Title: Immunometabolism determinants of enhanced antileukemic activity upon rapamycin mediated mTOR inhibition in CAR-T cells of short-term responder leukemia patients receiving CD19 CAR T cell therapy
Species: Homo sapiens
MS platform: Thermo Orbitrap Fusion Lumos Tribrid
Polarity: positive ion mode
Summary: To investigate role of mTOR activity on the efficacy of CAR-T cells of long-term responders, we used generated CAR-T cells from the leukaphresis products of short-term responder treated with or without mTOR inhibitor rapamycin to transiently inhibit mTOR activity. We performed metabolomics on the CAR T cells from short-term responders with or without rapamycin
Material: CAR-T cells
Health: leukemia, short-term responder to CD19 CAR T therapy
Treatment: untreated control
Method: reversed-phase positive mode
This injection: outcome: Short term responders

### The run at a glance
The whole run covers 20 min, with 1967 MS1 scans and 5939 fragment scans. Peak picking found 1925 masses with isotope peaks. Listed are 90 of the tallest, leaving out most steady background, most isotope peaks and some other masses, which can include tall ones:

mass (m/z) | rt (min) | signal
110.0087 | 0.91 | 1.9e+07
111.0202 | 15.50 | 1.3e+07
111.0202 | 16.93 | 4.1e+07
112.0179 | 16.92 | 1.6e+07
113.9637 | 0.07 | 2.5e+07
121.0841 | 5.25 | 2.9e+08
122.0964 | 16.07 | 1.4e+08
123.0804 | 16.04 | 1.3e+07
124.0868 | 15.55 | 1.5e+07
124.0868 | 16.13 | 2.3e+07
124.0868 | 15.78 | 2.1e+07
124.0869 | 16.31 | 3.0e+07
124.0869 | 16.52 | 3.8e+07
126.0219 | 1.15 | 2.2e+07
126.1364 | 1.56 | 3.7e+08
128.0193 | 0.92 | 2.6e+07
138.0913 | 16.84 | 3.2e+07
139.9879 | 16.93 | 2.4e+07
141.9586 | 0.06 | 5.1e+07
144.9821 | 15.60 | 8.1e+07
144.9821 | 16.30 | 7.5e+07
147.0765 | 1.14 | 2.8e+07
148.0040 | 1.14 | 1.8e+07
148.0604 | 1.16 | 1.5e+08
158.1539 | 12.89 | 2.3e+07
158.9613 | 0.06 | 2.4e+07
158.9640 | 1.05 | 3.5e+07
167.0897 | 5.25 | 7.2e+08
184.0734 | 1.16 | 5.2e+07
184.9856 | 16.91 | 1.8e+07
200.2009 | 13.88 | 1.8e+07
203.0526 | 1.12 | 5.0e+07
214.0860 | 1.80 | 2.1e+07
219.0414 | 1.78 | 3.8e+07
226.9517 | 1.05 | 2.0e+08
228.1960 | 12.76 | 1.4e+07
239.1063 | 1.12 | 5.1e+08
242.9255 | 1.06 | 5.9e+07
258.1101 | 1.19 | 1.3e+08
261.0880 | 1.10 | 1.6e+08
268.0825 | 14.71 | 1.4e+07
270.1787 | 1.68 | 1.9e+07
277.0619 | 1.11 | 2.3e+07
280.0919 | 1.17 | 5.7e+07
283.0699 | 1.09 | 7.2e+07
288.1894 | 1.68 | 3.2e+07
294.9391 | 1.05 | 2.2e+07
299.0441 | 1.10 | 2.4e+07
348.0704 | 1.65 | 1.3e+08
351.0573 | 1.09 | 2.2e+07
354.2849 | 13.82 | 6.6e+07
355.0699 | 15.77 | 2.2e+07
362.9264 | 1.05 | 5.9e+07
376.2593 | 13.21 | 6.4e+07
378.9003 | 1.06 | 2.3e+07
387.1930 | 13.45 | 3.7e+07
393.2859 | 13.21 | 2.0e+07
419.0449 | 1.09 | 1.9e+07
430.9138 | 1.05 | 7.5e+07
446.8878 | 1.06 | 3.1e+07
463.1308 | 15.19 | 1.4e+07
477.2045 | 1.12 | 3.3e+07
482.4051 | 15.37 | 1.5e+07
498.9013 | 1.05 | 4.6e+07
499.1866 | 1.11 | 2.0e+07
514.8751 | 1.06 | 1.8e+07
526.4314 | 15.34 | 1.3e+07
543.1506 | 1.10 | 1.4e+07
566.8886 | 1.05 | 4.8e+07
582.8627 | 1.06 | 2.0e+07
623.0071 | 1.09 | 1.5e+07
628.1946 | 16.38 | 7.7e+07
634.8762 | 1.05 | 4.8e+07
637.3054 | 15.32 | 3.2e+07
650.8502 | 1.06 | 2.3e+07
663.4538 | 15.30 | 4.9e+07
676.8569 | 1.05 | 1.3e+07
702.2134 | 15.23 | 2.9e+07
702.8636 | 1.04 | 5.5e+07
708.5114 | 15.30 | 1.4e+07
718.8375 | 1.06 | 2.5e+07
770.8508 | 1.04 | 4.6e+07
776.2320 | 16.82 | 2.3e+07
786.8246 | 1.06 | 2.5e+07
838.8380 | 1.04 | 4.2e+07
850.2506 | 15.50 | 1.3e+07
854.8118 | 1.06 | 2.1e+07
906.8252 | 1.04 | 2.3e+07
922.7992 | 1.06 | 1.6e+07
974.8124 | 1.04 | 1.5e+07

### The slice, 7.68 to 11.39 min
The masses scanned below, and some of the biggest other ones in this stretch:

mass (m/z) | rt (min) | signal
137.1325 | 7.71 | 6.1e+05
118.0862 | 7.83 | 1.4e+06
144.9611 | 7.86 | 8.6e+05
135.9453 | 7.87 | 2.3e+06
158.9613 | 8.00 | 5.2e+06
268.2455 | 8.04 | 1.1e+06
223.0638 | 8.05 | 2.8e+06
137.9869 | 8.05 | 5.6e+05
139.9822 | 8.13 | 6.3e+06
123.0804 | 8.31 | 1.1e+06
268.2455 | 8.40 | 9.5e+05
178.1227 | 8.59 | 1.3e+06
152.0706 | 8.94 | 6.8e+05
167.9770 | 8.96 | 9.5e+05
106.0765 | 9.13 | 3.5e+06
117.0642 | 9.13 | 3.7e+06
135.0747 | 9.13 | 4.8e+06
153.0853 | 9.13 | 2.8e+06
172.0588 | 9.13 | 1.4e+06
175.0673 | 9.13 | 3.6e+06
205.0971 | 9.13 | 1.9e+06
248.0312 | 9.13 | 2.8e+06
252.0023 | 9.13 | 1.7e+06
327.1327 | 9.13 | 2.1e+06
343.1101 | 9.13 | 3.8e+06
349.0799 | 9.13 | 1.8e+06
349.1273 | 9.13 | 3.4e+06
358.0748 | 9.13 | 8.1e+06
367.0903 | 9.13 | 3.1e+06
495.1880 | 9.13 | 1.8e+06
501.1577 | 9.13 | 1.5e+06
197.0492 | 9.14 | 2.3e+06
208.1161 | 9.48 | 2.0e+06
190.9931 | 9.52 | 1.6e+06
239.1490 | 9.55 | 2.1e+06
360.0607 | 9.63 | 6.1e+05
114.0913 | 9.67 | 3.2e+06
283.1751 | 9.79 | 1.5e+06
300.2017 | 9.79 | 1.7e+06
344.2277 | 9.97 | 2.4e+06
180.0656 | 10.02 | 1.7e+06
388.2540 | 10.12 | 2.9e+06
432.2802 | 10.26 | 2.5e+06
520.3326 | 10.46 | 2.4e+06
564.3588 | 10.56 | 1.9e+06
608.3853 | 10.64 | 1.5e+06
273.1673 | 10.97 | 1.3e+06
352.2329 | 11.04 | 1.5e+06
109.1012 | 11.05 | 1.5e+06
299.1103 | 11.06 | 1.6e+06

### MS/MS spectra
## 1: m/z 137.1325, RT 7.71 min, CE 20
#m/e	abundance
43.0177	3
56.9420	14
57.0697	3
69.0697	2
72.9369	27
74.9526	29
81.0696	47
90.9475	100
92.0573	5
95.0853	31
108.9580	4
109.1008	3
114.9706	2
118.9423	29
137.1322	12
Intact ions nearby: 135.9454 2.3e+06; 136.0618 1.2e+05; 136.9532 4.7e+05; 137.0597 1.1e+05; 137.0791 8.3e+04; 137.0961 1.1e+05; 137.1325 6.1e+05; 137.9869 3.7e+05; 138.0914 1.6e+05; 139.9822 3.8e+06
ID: Composition C10H17+; not identified further. This scan alone may not settle the call. Some main peaks are unassigned, so the spectrum may be mixed. The spectrum may be mixed.

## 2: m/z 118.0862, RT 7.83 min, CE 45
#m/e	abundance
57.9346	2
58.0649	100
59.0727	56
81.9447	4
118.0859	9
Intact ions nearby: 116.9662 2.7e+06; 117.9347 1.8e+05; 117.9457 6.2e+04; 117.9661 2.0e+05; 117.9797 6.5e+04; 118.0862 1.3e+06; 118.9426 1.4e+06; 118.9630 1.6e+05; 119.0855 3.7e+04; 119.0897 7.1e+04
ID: Composition C5H12NO2+; not identified further. Class: Carboxylic acids and derivatives.
Peaks:
- 58.0649 C3H8N+
- 118.0859 C5H12NO2+ (precursor)

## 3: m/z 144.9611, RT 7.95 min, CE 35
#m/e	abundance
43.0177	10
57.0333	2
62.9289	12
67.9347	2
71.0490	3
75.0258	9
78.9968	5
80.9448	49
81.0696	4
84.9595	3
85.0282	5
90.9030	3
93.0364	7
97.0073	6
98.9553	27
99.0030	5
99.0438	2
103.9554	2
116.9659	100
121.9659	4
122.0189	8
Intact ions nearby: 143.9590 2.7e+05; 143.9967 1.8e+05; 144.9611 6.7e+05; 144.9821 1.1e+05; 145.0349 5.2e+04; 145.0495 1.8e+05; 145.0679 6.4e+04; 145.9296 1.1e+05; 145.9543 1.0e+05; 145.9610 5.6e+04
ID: Mass differences fit CO to 116.9659, CH2O2 to 98.9553, CH2O2 + H2O to 80.9448.

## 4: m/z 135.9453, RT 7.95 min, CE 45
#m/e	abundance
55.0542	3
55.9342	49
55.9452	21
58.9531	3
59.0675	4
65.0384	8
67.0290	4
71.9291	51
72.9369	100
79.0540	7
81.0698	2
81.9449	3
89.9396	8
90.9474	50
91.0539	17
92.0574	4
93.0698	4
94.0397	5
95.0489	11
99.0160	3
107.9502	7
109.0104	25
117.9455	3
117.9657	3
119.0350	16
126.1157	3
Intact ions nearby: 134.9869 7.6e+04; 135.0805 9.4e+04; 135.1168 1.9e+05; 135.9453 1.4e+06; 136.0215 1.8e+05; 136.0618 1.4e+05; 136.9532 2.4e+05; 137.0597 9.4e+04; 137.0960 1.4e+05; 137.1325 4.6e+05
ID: Reads as inorganic or metal-containing ion.

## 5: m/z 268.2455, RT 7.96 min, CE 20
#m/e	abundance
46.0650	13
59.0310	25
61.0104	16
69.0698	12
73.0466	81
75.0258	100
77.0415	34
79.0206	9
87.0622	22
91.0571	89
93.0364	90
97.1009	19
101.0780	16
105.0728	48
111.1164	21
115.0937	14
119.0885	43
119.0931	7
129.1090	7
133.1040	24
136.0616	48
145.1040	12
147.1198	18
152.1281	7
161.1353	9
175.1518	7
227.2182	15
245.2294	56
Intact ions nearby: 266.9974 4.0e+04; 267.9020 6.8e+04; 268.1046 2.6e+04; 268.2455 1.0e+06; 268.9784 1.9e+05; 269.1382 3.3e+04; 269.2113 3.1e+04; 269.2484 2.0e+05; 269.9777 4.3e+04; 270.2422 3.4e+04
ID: Small ions: 46.0650 C2H8N+.

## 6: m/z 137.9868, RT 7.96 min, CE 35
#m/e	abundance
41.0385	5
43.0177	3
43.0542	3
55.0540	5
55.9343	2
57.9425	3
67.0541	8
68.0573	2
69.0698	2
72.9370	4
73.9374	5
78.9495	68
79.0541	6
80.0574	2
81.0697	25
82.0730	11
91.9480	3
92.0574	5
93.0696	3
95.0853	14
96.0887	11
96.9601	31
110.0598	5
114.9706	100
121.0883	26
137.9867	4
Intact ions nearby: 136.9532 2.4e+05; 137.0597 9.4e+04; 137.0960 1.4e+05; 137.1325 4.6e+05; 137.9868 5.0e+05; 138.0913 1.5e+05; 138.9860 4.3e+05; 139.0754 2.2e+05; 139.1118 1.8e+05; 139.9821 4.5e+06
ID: Unassigned.

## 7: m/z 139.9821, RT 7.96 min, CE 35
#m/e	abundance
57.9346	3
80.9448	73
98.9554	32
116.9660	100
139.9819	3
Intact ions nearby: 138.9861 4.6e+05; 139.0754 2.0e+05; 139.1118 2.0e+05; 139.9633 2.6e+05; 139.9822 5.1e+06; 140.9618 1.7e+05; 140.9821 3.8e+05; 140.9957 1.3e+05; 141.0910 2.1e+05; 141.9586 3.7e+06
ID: Reads as inorganic or metal-containing ion.

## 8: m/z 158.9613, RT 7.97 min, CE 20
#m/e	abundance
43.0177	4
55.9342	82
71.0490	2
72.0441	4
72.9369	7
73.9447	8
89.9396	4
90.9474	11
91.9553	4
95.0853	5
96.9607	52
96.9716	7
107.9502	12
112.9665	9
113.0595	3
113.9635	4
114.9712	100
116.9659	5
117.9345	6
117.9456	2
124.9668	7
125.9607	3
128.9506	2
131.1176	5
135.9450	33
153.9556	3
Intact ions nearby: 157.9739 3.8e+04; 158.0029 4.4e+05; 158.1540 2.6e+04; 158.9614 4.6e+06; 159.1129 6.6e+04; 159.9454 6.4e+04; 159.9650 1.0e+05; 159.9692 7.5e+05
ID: Reads as salt cluster ion.

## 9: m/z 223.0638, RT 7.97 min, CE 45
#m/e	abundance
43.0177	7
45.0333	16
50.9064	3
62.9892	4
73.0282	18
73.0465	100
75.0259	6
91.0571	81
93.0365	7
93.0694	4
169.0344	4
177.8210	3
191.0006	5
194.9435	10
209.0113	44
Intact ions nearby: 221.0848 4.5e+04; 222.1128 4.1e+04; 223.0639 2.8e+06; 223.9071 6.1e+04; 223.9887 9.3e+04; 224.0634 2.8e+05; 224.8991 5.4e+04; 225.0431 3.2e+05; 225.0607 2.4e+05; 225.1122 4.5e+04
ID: Reads as metal adduct ion.

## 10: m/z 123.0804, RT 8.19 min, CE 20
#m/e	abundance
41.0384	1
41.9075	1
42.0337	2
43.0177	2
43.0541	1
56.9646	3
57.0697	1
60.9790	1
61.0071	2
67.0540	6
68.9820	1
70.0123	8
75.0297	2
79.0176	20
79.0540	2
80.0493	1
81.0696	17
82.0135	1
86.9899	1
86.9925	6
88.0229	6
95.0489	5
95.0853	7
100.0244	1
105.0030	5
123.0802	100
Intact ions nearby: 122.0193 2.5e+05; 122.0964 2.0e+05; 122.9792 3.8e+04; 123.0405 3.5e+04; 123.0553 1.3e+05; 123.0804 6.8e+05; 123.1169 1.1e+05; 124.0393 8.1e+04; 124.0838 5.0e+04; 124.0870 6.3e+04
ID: Likely formula C8H10O ([M+H]+, ion C8H11O+).
Peaks:
- 43.0177 C2H3O+
- 43.0541 C3H7+
- 57.0697 C4H9+
- 67.0540 C5H7+
- 79.0176 C5H3O+
- 79.0540 C6H7+
- 81.0696 C6H9+
- 95.0489 C6H7O+
- 95.0853 C7H11+
- 123.0802 C8H11O+ (precursor)

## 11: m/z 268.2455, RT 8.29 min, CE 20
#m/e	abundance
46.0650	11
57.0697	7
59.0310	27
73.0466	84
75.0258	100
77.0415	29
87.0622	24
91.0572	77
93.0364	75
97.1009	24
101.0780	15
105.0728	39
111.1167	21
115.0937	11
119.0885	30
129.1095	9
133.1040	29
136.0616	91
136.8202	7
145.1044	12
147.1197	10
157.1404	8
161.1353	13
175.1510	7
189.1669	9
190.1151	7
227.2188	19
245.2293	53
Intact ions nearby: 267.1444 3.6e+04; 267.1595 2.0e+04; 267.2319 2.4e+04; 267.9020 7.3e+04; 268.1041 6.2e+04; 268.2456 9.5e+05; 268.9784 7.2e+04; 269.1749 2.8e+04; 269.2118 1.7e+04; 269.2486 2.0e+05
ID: Small ions: 57.0697 C4H9+, 46.0650 C2H8N+.

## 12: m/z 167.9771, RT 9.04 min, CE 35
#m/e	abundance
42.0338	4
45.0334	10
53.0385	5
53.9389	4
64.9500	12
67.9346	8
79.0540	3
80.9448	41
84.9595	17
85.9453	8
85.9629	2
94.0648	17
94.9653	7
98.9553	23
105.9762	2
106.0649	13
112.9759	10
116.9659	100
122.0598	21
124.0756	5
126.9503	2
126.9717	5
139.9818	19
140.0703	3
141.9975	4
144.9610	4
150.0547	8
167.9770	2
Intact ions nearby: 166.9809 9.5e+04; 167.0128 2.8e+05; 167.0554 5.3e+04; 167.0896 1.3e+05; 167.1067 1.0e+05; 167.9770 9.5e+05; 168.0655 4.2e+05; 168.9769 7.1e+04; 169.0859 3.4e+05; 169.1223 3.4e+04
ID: Reads as inorganic or metal-containing ion.

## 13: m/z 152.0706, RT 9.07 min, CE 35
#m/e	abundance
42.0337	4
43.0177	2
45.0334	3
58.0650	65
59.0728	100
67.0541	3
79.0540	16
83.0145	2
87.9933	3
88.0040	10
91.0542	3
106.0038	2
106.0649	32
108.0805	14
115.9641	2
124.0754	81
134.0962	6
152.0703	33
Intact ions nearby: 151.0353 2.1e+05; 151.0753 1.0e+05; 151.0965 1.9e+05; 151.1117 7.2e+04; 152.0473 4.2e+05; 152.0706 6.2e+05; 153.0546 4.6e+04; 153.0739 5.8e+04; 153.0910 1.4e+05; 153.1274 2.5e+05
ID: Likely formula C8H9NO2 ([M+H]+, ion C8H10NO2+).

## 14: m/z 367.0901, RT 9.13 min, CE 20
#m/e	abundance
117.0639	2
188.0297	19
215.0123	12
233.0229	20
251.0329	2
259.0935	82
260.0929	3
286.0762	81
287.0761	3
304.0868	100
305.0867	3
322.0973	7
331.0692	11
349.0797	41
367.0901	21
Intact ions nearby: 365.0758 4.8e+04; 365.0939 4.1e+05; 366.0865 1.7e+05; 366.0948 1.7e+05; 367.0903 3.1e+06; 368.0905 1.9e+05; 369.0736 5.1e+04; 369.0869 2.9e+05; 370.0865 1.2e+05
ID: Mass differences fit H2O to 349.0797, 2 H2O to 331.0692.

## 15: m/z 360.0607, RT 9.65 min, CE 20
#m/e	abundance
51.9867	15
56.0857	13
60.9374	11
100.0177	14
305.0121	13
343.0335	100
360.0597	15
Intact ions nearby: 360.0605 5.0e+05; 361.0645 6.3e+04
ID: Mass differences fit NH3 to 343.0335. Formula candidates: C10H20NO9P2+, score 0.30.

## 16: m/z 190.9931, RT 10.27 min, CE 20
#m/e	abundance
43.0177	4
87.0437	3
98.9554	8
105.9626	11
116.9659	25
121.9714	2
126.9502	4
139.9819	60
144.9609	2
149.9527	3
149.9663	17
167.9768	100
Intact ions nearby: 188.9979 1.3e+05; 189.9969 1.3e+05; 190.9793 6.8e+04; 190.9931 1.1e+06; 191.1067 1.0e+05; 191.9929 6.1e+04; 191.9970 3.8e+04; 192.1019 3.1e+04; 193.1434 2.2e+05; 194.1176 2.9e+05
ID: Reads as inorganic or metal-containing ion.

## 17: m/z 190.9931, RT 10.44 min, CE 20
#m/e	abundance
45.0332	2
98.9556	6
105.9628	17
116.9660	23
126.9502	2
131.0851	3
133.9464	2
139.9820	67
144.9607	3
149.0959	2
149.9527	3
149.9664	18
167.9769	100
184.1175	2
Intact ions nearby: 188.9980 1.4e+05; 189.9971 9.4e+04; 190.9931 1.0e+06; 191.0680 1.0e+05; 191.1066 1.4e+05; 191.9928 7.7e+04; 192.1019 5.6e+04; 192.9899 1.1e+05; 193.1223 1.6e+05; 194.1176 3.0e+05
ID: Reads as inorganic or metal-containing ion.

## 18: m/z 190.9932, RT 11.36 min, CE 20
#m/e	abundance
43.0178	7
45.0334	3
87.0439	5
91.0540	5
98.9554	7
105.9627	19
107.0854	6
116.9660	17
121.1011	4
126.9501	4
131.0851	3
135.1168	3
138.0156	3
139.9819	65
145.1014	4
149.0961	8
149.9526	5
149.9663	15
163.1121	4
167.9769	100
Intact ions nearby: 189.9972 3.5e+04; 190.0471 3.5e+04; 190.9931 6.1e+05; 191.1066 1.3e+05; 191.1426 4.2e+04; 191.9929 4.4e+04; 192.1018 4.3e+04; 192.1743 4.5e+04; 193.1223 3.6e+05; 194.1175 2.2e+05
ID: Reads as inorganic or metal-containing ion.

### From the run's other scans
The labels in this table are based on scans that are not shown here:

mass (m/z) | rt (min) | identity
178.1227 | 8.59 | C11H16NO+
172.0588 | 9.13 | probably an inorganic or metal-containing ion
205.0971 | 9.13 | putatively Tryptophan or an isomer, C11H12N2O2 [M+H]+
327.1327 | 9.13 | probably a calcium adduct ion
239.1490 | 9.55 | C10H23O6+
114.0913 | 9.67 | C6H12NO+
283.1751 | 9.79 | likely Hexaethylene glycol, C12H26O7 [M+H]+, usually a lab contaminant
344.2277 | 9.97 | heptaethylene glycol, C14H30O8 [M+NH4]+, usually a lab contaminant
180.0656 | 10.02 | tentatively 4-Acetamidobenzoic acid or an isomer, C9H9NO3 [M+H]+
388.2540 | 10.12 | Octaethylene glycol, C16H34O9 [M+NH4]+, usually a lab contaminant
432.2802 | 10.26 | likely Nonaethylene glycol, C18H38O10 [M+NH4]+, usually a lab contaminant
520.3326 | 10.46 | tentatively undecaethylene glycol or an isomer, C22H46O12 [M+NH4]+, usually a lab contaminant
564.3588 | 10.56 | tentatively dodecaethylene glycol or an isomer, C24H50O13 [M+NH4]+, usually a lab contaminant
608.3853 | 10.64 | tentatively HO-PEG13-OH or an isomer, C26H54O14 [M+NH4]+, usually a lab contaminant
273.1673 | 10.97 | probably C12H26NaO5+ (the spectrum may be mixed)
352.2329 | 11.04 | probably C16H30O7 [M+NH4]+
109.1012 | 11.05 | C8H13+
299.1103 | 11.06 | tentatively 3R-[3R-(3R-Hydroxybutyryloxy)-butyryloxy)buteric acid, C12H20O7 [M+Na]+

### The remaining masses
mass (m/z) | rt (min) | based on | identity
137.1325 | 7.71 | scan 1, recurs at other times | probably C10H17+ (the spectrum may be mixed) (perhaps background, or a peak's tail)
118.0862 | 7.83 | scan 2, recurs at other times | C5H12NO2+ (perhaps background, or a peak's tail)
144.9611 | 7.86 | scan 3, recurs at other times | unknown (perhaps background, or a peak's tail)
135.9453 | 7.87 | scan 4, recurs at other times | probably an inorganic or metal-containing ion (perhaps background, or a peak's tail)
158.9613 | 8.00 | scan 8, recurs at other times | probably a salt cluster ion (perhaps background, or a peak's tail)
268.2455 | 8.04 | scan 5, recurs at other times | unknown (perhaps background, or a peak's tail)
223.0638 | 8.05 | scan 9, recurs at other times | probably a metal adduct ion (perhaps background, or a peak's tail)
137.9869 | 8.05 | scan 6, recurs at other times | unknown (perhaps background, or a peak's tail)
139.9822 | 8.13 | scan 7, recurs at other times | probably an inorganic or metal-containing ion (perhaps background, or a peak's tail)
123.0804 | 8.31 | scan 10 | probably C8H10O [M+H]+
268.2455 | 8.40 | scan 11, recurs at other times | unknown (perhaps background, or a peak's tail)
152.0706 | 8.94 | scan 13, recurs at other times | probably C8H9NO2 [M+H]+ (perhaps background, or a peak's tail)
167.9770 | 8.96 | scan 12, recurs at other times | probably an inorganic or metal-containing ion (perhaps background, or a peak's tail)
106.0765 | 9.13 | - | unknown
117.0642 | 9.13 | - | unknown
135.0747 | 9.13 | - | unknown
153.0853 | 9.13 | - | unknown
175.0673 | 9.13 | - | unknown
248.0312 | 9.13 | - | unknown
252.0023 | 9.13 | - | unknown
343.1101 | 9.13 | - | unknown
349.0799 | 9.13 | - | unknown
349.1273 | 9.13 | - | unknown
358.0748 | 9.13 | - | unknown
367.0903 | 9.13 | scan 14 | unknown
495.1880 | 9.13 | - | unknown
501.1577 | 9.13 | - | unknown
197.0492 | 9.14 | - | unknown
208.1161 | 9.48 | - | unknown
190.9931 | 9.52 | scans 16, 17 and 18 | probably an inorganic or metal-containing ion
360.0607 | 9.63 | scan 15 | unknown
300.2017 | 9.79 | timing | probably [M+NH4]+ of the molecule that gives 283.1751 (likely Hexaethylene glycol), usually a lab contaminant

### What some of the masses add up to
- At 9.79 min, 2 masses probably come from one molecule, likely Hexaethylene glycol (C12H26O7), usually a lab contaminant: 283.1751 [M+H]+ and 300.2017 [M+NH4]+.